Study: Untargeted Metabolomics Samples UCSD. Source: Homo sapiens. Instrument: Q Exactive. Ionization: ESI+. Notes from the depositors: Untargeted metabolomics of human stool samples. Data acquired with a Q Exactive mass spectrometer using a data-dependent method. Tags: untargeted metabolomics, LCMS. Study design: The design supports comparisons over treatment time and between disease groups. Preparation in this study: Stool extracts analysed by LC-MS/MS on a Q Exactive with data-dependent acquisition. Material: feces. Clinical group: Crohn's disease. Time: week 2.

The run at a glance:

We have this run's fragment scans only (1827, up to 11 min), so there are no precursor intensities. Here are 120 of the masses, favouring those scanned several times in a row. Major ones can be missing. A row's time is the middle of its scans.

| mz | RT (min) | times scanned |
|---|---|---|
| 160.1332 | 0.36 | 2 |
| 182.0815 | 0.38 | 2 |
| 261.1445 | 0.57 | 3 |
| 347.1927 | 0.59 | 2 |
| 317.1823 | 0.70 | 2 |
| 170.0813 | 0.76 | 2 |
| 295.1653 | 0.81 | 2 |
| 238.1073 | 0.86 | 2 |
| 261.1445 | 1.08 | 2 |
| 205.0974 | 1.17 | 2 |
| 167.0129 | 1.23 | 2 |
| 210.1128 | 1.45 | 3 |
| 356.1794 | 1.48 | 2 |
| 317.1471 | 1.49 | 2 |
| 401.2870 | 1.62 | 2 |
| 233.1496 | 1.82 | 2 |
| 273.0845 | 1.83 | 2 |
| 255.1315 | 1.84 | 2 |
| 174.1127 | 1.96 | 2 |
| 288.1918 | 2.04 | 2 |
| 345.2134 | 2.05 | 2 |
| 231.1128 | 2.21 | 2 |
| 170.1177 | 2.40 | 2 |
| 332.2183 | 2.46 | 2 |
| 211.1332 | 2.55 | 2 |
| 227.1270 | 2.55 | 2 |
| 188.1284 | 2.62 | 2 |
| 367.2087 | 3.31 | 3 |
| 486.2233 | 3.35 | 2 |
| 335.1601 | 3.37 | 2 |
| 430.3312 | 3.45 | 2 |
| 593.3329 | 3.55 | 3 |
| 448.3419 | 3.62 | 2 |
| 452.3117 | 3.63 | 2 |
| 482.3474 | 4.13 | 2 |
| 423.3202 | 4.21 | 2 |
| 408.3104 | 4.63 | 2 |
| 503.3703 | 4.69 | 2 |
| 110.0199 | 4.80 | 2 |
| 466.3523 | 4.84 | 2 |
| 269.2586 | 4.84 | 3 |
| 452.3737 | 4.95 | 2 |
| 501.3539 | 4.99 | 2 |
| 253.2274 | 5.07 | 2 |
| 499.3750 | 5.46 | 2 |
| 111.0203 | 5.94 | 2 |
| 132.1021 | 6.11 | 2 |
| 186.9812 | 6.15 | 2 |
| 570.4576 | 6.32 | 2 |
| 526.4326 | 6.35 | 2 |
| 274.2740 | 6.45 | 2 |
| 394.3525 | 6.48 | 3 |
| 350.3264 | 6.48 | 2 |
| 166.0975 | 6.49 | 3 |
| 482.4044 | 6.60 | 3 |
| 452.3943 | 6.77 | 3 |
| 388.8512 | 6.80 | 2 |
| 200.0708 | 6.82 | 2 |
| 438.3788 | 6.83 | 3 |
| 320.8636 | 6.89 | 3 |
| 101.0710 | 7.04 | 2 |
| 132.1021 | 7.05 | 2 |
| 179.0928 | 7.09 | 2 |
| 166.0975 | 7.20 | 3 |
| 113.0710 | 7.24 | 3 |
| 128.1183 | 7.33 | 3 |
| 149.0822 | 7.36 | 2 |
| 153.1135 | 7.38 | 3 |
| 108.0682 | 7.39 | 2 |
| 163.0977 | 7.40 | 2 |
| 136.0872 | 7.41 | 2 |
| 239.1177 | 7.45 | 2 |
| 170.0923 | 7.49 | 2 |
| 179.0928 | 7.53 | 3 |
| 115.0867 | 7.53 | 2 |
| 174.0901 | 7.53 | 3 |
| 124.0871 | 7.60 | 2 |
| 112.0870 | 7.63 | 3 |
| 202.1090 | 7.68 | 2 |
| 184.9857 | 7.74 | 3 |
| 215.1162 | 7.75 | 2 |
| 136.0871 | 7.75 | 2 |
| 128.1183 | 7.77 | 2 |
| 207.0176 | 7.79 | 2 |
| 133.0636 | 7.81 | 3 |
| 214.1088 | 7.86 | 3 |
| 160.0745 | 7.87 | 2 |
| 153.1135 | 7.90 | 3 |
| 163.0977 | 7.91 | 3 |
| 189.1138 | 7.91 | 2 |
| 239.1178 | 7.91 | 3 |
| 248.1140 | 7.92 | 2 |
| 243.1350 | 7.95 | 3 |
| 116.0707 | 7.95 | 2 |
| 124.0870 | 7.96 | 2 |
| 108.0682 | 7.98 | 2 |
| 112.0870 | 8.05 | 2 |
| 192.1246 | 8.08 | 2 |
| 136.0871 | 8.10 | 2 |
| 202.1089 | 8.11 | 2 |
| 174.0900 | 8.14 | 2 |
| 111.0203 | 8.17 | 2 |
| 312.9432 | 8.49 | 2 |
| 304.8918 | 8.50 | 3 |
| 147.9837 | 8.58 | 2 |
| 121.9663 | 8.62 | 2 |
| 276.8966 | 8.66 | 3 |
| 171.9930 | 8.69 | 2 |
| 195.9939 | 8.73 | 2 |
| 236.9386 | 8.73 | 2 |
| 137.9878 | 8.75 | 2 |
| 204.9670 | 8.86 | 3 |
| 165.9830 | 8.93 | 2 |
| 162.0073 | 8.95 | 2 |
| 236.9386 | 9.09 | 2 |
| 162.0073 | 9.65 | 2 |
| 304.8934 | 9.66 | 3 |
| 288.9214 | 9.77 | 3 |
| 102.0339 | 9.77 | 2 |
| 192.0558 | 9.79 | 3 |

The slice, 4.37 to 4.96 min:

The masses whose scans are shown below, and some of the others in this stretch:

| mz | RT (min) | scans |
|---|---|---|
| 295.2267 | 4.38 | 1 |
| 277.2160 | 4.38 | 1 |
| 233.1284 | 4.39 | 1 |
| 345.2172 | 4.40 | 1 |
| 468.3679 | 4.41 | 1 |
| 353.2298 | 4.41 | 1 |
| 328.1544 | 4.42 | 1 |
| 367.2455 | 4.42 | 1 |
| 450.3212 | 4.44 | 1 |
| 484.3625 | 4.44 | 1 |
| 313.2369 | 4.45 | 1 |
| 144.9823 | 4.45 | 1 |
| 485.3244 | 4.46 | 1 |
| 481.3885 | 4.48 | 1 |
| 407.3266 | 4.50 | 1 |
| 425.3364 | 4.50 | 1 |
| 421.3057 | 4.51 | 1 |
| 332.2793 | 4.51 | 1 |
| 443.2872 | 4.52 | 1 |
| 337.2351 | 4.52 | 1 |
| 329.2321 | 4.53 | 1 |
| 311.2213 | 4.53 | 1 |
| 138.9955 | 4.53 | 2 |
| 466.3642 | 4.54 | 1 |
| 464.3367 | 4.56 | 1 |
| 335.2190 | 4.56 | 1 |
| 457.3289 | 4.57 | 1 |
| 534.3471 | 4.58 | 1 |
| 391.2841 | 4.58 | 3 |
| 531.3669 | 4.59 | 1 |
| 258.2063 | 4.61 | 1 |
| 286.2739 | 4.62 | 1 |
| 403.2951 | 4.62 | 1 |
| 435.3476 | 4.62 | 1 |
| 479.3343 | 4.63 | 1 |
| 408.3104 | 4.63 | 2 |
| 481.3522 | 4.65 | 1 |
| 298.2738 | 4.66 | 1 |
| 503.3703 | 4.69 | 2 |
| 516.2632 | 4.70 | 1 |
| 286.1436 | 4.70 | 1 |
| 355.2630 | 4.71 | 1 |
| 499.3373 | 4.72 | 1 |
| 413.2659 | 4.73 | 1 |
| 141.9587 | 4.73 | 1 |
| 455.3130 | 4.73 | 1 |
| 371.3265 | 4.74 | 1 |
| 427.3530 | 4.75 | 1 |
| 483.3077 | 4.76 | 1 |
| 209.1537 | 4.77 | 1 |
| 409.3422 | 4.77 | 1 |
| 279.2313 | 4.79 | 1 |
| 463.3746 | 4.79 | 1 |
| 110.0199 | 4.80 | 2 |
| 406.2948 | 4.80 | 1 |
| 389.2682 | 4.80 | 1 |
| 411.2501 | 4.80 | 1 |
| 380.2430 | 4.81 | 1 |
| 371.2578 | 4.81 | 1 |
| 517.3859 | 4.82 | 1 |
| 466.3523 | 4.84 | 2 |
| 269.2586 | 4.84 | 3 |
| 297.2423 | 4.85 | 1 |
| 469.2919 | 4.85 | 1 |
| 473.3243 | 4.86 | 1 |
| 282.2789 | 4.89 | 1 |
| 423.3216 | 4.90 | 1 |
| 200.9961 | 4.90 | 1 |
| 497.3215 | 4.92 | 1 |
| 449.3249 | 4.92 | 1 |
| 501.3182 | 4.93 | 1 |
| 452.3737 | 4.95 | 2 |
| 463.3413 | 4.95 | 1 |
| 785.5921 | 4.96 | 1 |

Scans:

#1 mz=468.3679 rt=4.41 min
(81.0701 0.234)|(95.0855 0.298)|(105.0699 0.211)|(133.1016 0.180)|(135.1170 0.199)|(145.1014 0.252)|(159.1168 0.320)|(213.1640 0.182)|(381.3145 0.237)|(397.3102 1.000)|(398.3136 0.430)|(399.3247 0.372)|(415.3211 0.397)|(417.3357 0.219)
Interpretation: trihydroxycholestanoic acid, CC(CCCC(C)C1CCC2C3C(O)CC4CC(O)CCC4(C)C3CC(O)C12C)C(=O)O or a close isomer (C27H46O5, [M+NH4]+).
Ranked candidates for C27H46O5 [M+NH4]+:
  0.36 trihydroxycholestanoic acid, CC(CCCC(C)C1CCC2C3C(O)CC4CC(O)CCC4(C)C3CC(O)C12C)C(=O)O
  0.03 CC(CCCC(C)C1CC(O)C2C3C(O)CC4CC(O)CCC4(C)C3CCC12C)C(=O)O
  0.61 not listed
Peak formulas, by exact mass:
  81.0701 = C6H9+
  95.0855 = C7H11+
  105.0699 = C8H9+
  133.1016 = C10H13+
  135.1170 = C10H15+
  145.1014 = C11H13+
  159.1168 = C12H15+
  213.1640 = C16H21+
  397.3102 = C27H41O2+
  415.3211 = C27H43O3+ loss of 2 H2O + NH3

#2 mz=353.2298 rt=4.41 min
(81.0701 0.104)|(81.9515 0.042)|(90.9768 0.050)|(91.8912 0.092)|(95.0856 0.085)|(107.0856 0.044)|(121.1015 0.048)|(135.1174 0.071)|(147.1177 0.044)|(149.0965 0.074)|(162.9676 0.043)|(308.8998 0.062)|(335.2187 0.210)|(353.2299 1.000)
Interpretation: Best ion formula, uncertain: C18H34NaO5+. A better scan would help confirm this.
Peak formulas, by exact mass:
  81.0701 = C6H9+
  95.0856 = C7H11+
  107.0856 = C8H11+
  121.1015 = C9H13+
  135.1174 = C10H15+
  147.1177 = C11H15+
  149.0965 = C10H13O+
  335.2187 = C18H32NaO4+ loss of H2O
  353.2299 = C18H34NaO5+ (precursor)

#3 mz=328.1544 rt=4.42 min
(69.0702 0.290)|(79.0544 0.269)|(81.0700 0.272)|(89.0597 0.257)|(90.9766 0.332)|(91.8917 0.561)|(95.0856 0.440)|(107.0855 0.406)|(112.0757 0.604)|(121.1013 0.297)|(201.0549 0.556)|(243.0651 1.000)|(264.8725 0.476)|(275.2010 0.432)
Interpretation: Best ion formula, uncertain: C19H22NO4+.
Peak formulas, by exact mass:
  69.0702 = C5H9+
  79.0544 = C6H7+
  81.0700 = C6H9+
  95.0856 = C7H11+
  107.0855 = C8H11+
  112.0757 = C6H10NO+
  121.1013 = C9H13+
  201.0549 = C12H9O3+
  243.0651 = C14H11O4+ loss of C5H11N

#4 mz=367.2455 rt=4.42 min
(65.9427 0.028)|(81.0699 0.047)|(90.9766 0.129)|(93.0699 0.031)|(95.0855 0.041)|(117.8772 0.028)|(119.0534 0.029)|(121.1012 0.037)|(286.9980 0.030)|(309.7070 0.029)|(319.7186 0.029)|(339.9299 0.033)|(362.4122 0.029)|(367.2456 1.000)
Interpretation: Best ion formula, uncertain: C19H36NaO5+. Another ion of the same compound would help confirm this.

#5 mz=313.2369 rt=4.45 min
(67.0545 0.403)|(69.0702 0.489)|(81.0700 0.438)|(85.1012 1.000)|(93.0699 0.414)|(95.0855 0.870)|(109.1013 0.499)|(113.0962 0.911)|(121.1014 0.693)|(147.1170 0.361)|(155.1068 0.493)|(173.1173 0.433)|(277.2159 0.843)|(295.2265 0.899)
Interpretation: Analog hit: FA 18:1;O2 | [M+H-H2O]+ | delta +15.9949 | +O. Ion formula C18H33O4+. The scaffold is a hypothesis.
Peak formulas, by exact mass:
  67.0545 = C5H7+
  69.0702 = C5H9+
  81.0700 = C6H9+
  85.1012 = C6H13+
  93.0699 = C7H9+
  95.0855 = C7H11+
  109.1013 = C8H13+
  113.0962 = C7H13O+
  121.1014 = C9H13+
  147.1170 = C11H15+
  277.2159 = C18H29O2+ loss of 2 H2O
  295.2265 = C18H31O3+ loss of H2O

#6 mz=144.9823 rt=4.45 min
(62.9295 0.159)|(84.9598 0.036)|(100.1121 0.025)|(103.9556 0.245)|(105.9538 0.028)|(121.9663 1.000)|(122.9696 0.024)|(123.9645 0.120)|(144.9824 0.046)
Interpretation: Reads as inorganic or metal-containing ion.

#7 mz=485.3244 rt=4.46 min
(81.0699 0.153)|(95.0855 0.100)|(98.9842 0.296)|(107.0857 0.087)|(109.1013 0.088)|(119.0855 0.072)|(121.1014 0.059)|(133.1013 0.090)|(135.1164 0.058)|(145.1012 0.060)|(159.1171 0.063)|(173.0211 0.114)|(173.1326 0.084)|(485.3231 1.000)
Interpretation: Small ions: 173.1326 C13H17+, 159.1171 C12H15+, 145.1012 C11H13+, 135.1164 C10H15+, 133.1013 C10H13+, 121.1014 C9H13+, 119.0855 C9H11+, 109.1013 C8H13+, 107.0857 C8H11+, 95.0855 C7H11+, 81.0699 C6H9+. Formula: undetermined. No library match.

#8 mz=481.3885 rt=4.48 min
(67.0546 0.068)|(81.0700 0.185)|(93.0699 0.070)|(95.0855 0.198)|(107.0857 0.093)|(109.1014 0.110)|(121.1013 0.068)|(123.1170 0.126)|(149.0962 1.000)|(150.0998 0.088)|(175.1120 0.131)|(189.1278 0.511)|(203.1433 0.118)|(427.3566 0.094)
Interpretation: Likely formula C29H52O5 ([M+H]+, ion C29H53O5+). A better scan would help confirm this.
Peak formulas, by exact mass:
  67.0546 = C5H7+
  81.0700 = C6H9+
  93.0699 = C7H9+
  95.0855 = C7H11+
  107.0857 = C8H11+
  109.1014 = C8H13+
  121.1013 = C9H13+
  123.1170 = C9H15+
  149.0962 = C10H13O+
  175.1120 = C12H15O+
  189.1278 = C13H17O+
  203.1433 = C14H19O+
  427.3566 = C29H47O2+ loss of 3 H2O

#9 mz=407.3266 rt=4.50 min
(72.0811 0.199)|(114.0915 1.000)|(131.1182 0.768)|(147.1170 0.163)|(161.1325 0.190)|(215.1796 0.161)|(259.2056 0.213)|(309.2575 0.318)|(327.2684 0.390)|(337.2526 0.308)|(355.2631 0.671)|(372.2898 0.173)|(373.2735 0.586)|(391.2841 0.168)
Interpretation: Best ion formula, uncertain: C24H43N2O3+. A better scan would help confirm this.
Peak formulas, by exact mass:
  72.0811 = C4H10N+
  114.0915 = C6H12NO+
  131.1182 = C6H15N2O+
  147.1170 = C11H15+
  161.1325 = C12H17+
  215.1796 = C16H23+
  259.2056 = C18H27O+
  309.2575 = C23H33+
  327.2684 = C23H35O+
  372.2898 = C24H38NO2+ loss of H2O + NH3

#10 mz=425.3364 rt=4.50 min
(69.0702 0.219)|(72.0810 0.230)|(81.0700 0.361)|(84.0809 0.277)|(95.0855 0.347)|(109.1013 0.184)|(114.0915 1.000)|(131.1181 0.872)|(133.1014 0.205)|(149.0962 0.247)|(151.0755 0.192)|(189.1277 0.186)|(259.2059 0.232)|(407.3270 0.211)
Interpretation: Best ion formula, uncertain: C24H45N2O4+. Another ion of the same compound would help confirm this.
Peak formulas, by exact mass:
  69.0702 = C5H9+
  72.0810 = C4H10N+
  81.0700 = C6H9+
  84.0809 = C5H10N+
  95.0855 = C7H11+
  109.1013 = C8H13+
  114.0915 = C6H12NO+
  131.1181 = C6H15N2O+
  133.1014 = C10H13+
  149.0962 = C10H13O+
  151.0755 = C9H11O2+
  189.1277 = C13H17O+
  407.3270 = C24H43N2O3+ loss of H2O

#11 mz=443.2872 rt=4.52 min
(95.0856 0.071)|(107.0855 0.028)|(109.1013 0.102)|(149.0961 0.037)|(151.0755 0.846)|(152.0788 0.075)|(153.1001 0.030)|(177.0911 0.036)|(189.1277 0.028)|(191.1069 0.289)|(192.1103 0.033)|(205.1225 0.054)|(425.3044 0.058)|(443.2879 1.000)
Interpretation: Likely formula C24H40N2O4 ([M+Na]+, ion C24H40N2NaO4+). Another ion of the same compound would help confirm this.
Peak formulas, by exact mass:
  95.0856 = C7H11+
  109.1013 = C8H13+
  149.0961 = C10H13O+
  151.0755 = C9H11O2+
  177.0911 = C11H13O2+
  191.1069 = C12H15O2+
  205.1225 = C13H17O2+
  443.2879 = C24H40N2NaO4+ (precursor)

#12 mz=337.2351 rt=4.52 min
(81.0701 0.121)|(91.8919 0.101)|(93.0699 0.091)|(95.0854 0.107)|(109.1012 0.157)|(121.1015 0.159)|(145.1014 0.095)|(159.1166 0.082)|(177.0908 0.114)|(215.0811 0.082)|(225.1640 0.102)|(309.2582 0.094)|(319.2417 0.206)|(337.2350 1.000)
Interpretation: Ion formula C18H34NaO4+; adduct and structure open. Another ion of the same compound would help confirm this.

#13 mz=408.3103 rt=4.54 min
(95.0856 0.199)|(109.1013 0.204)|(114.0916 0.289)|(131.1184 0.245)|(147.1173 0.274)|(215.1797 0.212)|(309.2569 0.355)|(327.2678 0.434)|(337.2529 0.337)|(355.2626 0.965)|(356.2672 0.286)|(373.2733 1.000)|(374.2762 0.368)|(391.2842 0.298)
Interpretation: Ion formula C24H42NO4+; adduct and structure open.
Peak formulas, by exact mass:
  95.0856 = C7H11+
  109.1013 = C8H13+
  147.1173 = C11H15+
  215.1797 = C16H23+
  309.2569 = C23H33+
  327.2678 = C23H35O+
  337.2529 = C24H33O+
  355.2626 = C24H35O2+ loss of 2 H2O + NH3
  373.2733 = C24H37O3+ loss of H2O + NH3
  391.2842 = C24H39O4+ loss of NH3

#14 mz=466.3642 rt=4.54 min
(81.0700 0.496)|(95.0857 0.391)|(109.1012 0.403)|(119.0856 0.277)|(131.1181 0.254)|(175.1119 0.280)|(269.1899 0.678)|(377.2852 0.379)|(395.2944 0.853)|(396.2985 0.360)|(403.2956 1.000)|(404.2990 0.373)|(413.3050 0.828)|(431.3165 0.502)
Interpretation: Small ions: 131.1181 C6H15N2O+, 119.0856 C9H11+, 109.1012 C8H13+, 95.0857 C7H11+, 81.0700 C6H9+. Candidate ion formulas, none certain: C26H48N3O4+, score 0.16. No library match.

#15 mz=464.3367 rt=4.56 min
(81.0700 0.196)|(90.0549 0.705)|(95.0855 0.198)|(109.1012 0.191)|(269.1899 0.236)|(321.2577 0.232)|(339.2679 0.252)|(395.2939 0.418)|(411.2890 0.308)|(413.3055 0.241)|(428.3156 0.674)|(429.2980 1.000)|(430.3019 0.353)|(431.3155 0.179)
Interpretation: Ion formula C27H46NO5+; adduct and structure open.
Peak formulas, by exact mass:
  81.0700 = C6H9+
  90.0549 = C3H8NO2+
  95.0855 = C7H11+
  109.1012 = C8H13+
  321.2577 = C24H33+
  339.2679 = C24H35O+
  411.2890 = C27H39O3+ loss of 2 H2O + NH3
  428.3156 = C27H42NO3+ loss of 2 H2O

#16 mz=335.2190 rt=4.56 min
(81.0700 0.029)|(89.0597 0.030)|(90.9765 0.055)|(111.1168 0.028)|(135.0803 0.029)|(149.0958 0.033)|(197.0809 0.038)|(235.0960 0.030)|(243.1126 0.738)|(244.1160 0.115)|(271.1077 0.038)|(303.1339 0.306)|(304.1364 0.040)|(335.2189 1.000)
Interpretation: Best ion formula, uncertain: C18H32NaO4+. A better scan would help confirm this. Much of the strong signal is not assigned to this ion.

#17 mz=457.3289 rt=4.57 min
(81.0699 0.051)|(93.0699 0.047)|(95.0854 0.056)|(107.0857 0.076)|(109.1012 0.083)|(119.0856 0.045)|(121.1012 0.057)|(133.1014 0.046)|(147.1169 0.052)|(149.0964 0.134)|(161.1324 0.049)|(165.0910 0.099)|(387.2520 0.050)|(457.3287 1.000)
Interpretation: Best ion formula, uncertain: C27H46NaO4+. Another ion of the same compound would help confirm this.
Peak formulas, by exact mass:
  81.0699 = C6H9+
  93.0699 = C7H9+
  95.0854 = C7H11+
  107.0857 = C8H11+
  109.1012 = C8H13+
  119.0856 = C9H11+
  121.1012 = C9H13+
  133.1014 = C10H13+
  147.1169 = C11H15+
  149.0964 = C10H13O+
  161.1324 = C12H17+
  165.0910 = C10H13O2+
  387.2520 = C22H36NaO4+ loss of C5H10
  457.3287 = C27H46NaO4+ (precursor)

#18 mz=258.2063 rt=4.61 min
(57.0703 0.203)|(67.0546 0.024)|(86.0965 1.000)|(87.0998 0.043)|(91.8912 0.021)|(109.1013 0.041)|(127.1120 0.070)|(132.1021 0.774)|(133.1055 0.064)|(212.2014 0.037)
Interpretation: [M+H]+ of Leu-C8:0 (C14H27NO3); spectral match. CCCCCCCC(=O)NC(CC(C)C)C(=O)O Regioisomers cannot be ruled out by MS2.
Peak formulas, by exact mass:
  57.0703 = C4H9+
  67.0546 = C5H7+
  86.0965 = C5H12N+
  109.1013 = C8H13+
  127.1120 = C8H15O+
  132.1021 = C6H14NO2+
  212.2014 = C13H26NO+ loss of CH2O2

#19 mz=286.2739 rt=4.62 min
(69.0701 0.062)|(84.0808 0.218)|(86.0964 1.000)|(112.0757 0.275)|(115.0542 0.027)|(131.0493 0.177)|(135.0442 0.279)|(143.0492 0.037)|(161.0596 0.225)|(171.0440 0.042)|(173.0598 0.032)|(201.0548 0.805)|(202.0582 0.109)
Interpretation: Small ions: 86.0964 C5H12N+, 84.0808 C5H10N+, 69.0701 C5H9+. Formula: undetermined. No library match.

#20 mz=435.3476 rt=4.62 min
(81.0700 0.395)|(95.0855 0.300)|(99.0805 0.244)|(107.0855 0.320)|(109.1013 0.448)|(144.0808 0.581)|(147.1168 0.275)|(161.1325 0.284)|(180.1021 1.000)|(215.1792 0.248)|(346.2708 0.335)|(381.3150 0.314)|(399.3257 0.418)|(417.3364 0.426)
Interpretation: Best ion formula, uncertain: C27H47O4+.
Peak formulas, by exact mass:
  81.0700 = C6H9+
  95.0855 = C7H11+
  99.0805 = C6H11O+
  107.0855 = C8H11+
  109.1013 = C8H13+
  147.1168 = C11H15+
  161.1325 = C12H17+
  215.1792 = C16H23+
  381.3150 = C27H41O+ loss of 3 H2O
  399.3257 = C27H43O2+ loss of 2 H2O
  417.3364 = C27H45O3+ loss of H2O

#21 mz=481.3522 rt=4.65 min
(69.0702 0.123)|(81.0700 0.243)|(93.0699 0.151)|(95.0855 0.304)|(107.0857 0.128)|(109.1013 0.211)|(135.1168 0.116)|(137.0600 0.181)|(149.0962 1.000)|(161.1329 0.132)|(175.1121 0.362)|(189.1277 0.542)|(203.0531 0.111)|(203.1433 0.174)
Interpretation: Candidate ion formulas, none certain: C28H49O6+, score 0.88. Top candidate: [M+H]+ of C28H48O6. Assuming C28H49O6+: assigned product ions: 203.1433 C14H19O+, 189.1277 C13H17O+, 175.1121 C12H15O+, 161.1329 C12H17+, 149.0962 C10H13O+, 137.0600 C8H9O2+, 135.1168 C10H15+, 109.1013 C8H13+, 107.0857 C8H11+, 95.0855 C7H11+, 93.0699 C7H9+, 81.0700 C6H9+, 69.0702 C5H9+. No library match.

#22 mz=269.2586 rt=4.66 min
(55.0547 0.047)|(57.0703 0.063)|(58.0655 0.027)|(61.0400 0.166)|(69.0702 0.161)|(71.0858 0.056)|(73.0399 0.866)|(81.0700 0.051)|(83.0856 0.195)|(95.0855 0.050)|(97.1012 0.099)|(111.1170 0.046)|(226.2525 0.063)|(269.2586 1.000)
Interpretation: Likely formula C16H32N2O ([M+H]+, ion C16H33N2O+).
Peak formulas, by exact mass:
  55.0547 = C4H7+
  57.0703 = C4H9+
  69.0702 = C5H9+
  71.0858 = C5H11+
  73.0399 = C2H5N2O+
  81.0700 = C6H9+
  83.0856 = C6H11+
  95.0855 = C7H11+
  97.1012 = C7H13+
  111.1170 = C8H15+
  226.2525 = C15H32N+ loss of HNCO
  269.2586 = C16H33N2O+ (precursor)

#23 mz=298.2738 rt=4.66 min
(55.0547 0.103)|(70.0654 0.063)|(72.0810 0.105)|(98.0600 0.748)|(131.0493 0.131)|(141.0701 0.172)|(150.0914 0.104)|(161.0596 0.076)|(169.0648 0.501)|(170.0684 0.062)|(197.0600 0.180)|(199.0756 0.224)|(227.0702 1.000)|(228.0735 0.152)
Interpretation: Ion formula C18H36NO2+; adduct and structure open. A better scan would help confirm this. Much of the strong signal is not assigned to this ion.

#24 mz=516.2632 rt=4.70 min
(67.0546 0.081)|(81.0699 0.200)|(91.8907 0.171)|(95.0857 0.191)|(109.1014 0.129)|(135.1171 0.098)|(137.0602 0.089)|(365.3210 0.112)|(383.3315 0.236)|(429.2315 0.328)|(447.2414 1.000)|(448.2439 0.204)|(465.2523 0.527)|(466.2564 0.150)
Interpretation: Small ions: 137.0602 C8H9O2+, 135.1171 C10H15+, 109.1014 C8H13+, 95.0857 C7H11+, 81.0699 C6H9+, 67.0546 C5H7+. Candidate ion formulas, none certain: C25H42NO8S+, score 0.29. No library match.

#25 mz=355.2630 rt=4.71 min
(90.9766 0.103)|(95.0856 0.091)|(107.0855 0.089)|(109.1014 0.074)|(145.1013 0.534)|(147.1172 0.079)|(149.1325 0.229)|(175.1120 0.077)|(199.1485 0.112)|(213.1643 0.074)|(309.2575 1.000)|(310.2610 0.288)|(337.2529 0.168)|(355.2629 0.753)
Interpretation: Ion formula C24H35O2+; adduct and structure open.
Peak formulas, by exact mass:
  95.0856 = C7H11+
  107.0855 = C8H11+
  109.1014 = C8H13+
  145.1013 = C11H13+
  147.1172 = C11H15+
  149.1325 = C11H17+
  175.1120 = C12H15O+
  199.1485 = C15H19+
  213.1643 = C16H21+
  309.2575 = C23H33+ loss of CH2O2
  337.2529 = C24H33O+ loss of H2O
  355.2629 = C24H35O2+ (precursor)

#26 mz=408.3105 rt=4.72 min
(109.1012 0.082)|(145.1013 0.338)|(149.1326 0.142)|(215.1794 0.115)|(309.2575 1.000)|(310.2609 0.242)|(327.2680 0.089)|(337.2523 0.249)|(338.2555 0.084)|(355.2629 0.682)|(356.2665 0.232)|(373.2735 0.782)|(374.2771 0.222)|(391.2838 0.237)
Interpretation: Tentative: 12-Ketolithocholic acid (C24H38O4, [M+NH4]+), CC(CCC(=O)O)C1CCC2C3CCC4CC(O)CCC4(C)C3CC(=O)C12C, or a close isomer.
Peak formulas, by exact mass:
  109.1012 = C8H13+
  145.1013 = C11H13+
  149.1326 = C11H17+
  215.1794 = C16H23+
  309.2575 = C23H33+
  337.2523 = C24H33O+
  355.2629 = C24H35O2+ loss of 2 H2O + NH3
  373.2735 = C24H37O3+ loss of H2O + NH3
  391.2838 = C24H39O4+ loss of NH3

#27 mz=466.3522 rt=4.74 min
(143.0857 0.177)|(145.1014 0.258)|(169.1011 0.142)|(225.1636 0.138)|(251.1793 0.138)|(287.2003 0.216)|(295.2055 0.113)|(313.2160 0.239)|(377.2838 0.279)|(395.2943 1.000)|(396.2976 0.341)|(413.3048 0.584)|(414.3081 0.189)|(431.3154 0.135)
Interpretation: Likely formula C27H44O5 ([M+NH4]+, ion C27H48NO5+).
Ranked candidates for C27H44O5 [M+NH4]+:
  0.15 3alpha,12alpha-Dihydroxy-7-oxo-5beta-cholestan-26-oic acid, CC(CCCC(C)C1CCC2C3C(=O)CC4CC(O)CCC4(C)C3CC(O)C12C)C(=O)O
  0.04 CC1(C)CCC(C(C)(O)C2CCC3(O)C4=CCC5CC(O)C(O)CC5(C)C4CCC23C)O1
  0.81 not listed
Peak formulas, by exact mass:
  143.0857 = C11H11+
  145.1014 = C11H13+
  169.1011 = C13H13+
  225.1636 = C17H21+
  251.1793 = C19H23+
  377.2838 = C27H37O+
  395.2943 = C27H39O2+
  413.3048 = C27H41O3+ loss of 2 H2O + NH3
  431.3154 = C27H43O4+ loss of H2O + NH3

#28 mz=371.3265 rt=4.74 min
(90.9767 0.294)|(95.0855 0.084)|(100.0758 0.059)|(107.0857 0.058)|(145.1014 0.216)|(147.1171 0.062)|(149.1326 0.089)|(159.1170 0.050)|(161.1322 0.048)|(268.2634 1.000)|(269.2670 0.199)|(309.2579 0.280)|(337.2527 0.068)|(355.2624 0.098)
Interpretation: Ion formula C21H43N2O3+; adduct and structure open.
Peak formulas, by exact mass:
  95.0855 = C7H11+
  100.0758 = C5H10NO+
  107.0857 = C8H11+
  145.1014 = C11H13+
  147.1171 = C11H15+
  149.1326 = C11H17+
  159.1170 = C12H15+
  161.1322 = C12H17+
  268.2634 = C17H34NO+

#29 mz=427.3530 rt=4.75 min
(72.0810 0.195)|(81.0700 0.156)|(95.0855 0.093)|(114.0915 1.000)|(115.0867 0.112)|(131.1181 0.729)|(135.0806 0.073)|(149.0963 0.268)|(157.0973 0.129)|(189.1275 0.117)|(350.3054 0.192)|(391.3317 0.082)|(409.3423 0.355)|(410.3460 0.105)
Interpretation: Likely formula C24H46N2O4 ([M+H]+, ion C24H47N2O4+).
Peak formulas, by exact mass:
  72.0810 = C4H10N+
  81.0700 = C6H9+
  95.0855 = C7H11+
  114.0915 = C6H12NO+
  115.0867 = C5H11N2O+
  131.1181 = C6H15N2O+
  135.0806 = C9H11O+
  149.0963 = C10H13O+
  157.0973 = C7H13N2O2+
  189.1275 = C13H17O+
  350.3054 = C22H40NO2+ loss of C2H7NO2
  391.3317 = C24H43N2O2+ loss of 2 H2O
  409.3423 = C24H45N2O3+ loss of H2O

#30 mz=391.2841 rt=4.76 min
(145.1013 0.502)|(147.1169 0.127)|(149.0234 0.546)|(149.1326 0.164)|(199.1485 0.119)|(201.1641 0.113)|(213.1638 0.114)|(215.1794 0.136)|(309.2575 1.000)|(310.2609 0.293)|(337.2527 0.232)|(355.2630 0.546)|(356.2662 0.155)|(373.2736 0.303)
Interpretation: Level 2: 12-Ketolithocholic acid | C24H38O4 | [M+H]+ | CC(CCC(=O)O)C1CCC2C3CCC4CC(O)CCC4(C)C3CC(=O)C12C.
Peak formulas, by exact mass:
  145.1013 = C11H13+
  147.1169 = C11H15+
  149.1326 = C11H17+
  199.1485 = C15H19+
  201.1641 = C15H21+
  213.1638 = C16H21+
  215.1794 = C16H23+
  309.2575 = C23H33+
  337.2527 = C24H33O+ loss of 3 H2O
  355.2630 = C24H35O2+ loss of 2 H2O
  373.2736 = C24H37O3+ loss of H2O

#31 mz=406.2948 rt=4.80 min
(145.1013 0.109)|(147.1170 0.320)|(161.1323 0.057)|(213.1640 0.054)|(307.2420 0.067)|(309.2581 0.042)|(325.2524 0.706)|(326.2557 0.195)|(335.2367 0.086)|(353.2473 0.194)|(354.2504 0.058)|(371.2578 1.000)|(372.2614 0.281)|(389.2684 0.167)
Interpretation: Ion formula C24H40NO4+; adduct and structure open.
Peak formulas, by exact mass:
  145.1013 = C11H13+
  147.1170 = C11H15+
  161.1323 = C12H17+
  213.1640 = C16H21+
  307.2420 = C23H31+
  309.2581 = C23H33+
  325.2524 = C23H33O+
  335.2367 = C24H31O+
  353.2473 = C24H33O2+ loss of 2 H2O + NH3
  371.2578 = C24H35O3+ loss of H2O + NH3
  389.2684 = C24H37O4+ loss of NH3

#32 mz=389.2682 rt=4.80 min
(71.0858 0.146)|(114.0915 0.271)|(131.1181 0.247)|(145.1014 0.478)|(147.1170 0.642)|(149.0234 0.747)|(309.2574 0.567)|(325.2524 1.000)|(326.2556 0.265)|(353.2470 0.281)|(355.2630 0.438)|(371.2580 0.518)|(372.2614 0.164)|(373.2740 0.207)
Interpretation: Ion formula C24H37O4+; adduct and structure open.
Peak formulas, by exact mass:
  71.0858 = C5H11+
  145.1014 = C11H13+
  147.1170 = C11H15+
  149.0234 = C8H5O3+
  309.2574 = C23H33+ loss of CH4O4
  325.2524 = C23H33O+ loss of CH2O2 + H2O
  353.2470 = C24H33O2+ loss of 2 H2O
  371.2580 = C24H35O3+ loss of H2O

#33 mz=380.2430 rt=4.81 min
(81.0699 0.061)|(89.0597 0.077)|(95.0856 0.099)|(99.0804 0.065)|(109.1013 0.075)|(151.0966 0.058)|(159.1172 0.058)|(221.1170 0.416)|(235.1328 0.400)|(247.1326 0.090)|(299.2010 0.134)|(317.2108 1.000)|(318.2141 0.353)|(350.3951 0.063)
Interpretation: Likely formula C21H30O5 ([M+NH4]+, ion C21H34NO5+). Likely class: Prenol lipids.
Peak formulas, by exact mass:
  81.0699 = C6H9+
  95.0856 = C7H11+
  99.0804 = C6H11O+
  109.1013 = C8H13+
  151.0966 = C6H15O4+
  159.1172 = C12H15+
  221.1170 = C13H17O3+
  235.1328 = C14H19O3+
  247.1326 = C15H19O3+
  299.2010 = C20H27O2+
  317.2108 = C20H29O3+ loss of CH5NO2

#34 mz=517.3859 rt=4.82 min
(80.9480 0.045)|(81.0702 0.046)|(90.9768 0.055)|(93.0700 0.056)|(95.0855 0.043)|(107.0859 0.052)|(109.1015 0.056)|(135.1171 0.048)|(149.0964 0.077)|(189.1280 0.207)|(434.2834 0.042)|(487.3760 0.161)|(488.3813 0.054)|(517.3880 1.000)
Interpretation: Precursor loses CH2O to 487.3760. Small ions: 149.0964 C10H13O+, 135.1171 C10H15+, 109.1015 C8H13+, 107.0859 C8H11+, 95.0855 C7H11+, 93.0700 C7H9+, 81.0702 C6H9+. Formula: undetermined. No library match.

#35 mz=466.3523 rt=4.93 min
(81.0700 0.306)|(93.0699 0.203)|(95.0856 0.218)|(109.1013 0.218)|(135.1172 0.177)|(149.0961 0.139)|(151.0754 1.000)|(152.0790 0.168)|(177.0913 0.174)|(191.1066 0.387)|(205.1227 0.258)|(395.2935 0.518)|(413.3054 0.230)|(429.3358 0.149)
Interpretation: Likely formula C27H44O5 ([M+NH4]+, ion C27H48NO5+).
Peak formulas, by exact mass:
  81.0700 = C6H9+
  93.0699 = C7H9+
  95.0856 = C7H11+
  109.1013 = C8H13+
  135.1172 = C10H15+
  149.0961 = C10H13O+
  151.0754 = C9H11O2+
  177.0913 = C11H13O2+
  191.1066 = C12H15O2+
  205.1227 = C13H17O2+
  395.2935 = C27H39O2+
  413.3054 = C27H41O3+ loss of 2 H2O + NH3

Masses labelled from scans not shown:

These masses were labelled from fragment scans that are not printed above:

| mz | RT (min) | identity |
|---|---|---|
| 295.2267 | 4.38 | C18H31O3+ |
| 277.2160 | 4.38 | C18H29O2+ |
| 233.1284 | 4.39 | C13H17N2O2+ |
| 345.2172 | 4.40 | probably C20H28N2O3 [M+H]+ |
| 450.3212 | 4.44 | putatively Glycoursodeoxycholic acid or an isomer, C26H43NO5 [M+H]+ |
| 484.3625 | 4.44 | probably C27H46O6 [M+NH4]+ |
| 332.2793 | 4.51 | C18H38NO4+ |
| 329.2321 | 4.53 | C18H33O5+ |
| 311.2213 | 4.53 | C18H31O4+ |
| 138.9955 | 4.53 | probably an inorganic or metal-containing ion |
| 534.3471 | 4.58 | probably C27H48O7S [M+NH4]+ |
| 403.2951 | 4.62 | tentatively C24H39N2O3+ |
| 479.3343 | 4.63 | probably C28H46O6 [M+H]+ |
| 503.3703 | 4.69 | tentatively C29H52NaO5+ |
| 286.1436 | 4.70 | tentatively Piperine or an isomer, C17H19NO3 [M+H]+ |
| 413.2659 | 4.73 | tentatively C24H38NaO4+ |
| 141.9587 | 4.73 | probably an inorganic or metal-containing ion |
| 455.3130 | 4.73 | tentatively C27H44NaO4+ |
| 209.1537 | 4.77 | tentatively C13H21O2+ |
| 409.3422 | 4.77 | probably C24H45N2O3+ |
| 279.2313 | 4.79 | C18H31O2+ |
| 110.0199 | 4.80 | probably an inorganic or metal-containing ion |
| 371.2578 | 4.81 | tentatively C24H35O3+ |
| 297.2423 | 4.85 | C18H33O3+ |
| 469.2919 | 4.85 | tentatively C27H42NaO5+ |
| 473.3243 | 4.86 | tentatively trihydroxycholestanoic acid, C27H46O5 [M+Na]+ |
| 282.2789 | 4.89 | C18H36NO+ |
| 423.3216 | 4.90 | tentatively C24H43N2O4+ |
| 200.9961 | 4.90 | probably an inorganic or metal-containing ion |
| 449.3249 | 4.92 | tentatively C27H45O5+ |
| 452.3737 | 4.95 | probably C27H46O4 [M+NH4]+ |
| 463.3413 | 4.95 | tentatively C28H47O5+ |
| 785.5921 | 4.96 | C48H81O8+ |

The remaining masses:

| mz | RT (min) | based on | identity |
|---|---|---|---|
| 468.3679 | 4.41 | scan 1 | trihydroxycholestanoic acid or an isomer, C27H46O5 [M+NH4]+ |
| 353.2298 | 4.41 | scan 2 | tentatively C18H34NaO5+ |
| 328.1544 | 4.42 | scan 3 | tentatively C19H22NO4+ |
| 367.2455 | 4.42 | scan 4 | tentatively C19H36NaO5+ |
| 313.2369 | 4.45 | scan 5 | C18H33O4+ |
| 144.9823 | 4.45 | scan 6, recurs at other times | probably an inorganic or metal-containing ion (perhaps background, or a peak's tail) |
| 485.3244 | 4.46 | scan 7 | no label |
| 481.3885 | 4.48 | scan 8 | probably C29H52O5 [M+H]+ |
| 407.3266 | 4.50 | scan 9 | tentatively C24H43N2O3+ |
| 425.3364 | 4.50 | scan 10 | tentatively C24H45N2O4+ |
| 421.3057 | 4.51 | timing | probably [M+H]+ of the molecule that gives 443.2872 (C24H40N2O4) |
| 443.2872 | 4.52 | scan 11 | probably C24H40N2O4 [M+Na]+ |
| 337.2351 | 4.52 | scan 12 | probably C18H34NaO4+ |
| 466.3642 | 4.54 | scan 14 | no label |
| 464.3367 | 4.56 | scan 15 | C27H46NO5+ |
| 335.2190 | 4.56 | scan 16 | tentatively C18H32NaO4+ (the spectrum may be mixed) |
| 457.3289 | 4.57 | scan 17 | tentatively C27H46NaO4+ |
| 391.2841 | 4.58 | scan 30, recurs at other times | putatively 12-Ketolithocholic acid, C24H38O4 [M+H]+ (perhaps background, or a peak's tail) |
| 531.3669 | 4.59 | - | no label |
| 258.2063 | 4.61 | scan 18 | putatively Leu-C8:0 or an isomer, C14H27NO3 [M+H]+ |
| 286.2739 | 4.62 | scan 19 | no label |
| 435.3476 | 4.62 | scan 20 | tentatively C27H47O4+ |
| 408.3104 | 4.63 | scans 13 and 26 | tentatively 12-Ketolithocholic acid or an isomer, C24H38O4 [M+NH4]+ |
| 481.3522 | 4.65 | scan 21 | no label |
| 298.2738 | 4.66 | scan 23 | probably C18H36NO2+ (the spectrum may be mixed) |
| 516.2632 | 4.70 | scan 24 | no label |
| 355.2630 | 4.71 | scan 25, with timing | probably [M+H-2H2O]+ of the molecule that gives 408.3104 (tentatively 12-Ketolithocholic acid or an isomer) |
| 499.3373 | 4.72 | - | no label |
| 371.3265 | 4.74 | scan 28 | C21H43N2O3+ |
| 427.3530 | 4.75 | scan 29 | probably C24H46N2O4 [M+H]+ |
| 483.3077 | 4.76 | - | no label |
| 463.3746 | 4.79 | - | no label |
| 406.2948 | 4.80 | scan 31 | C24H40NO4+ |
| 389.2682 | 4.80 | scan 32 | C24H37O4+ |
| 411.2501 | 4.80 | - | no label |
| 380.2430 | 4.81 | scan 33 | probably C21H30O5 [M+NH4]+ |
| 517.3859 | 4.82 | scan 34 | no label |
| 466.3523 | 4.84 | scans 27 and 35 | probably C27H44O5 [M+NH4]+ |
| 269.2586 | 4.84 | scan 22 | probably C16H32N2O [M+H]+ |
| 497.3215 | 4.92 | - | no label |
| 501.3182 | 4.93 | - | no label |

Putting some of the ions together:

- At 4.52 min, 2 masses probably come from one molecule, C24H40N2O4: 443.2872 [M+Na]+ and 421.3057 [M+H]+.
- At 4.63 min, 2 masses probably come from one molecule, tentatively 12-Ketolithocholic acid or an isomer (C24H38O4): 408.3104 [M+NH4]+ and 355.2630 [M+H-2H2O]+.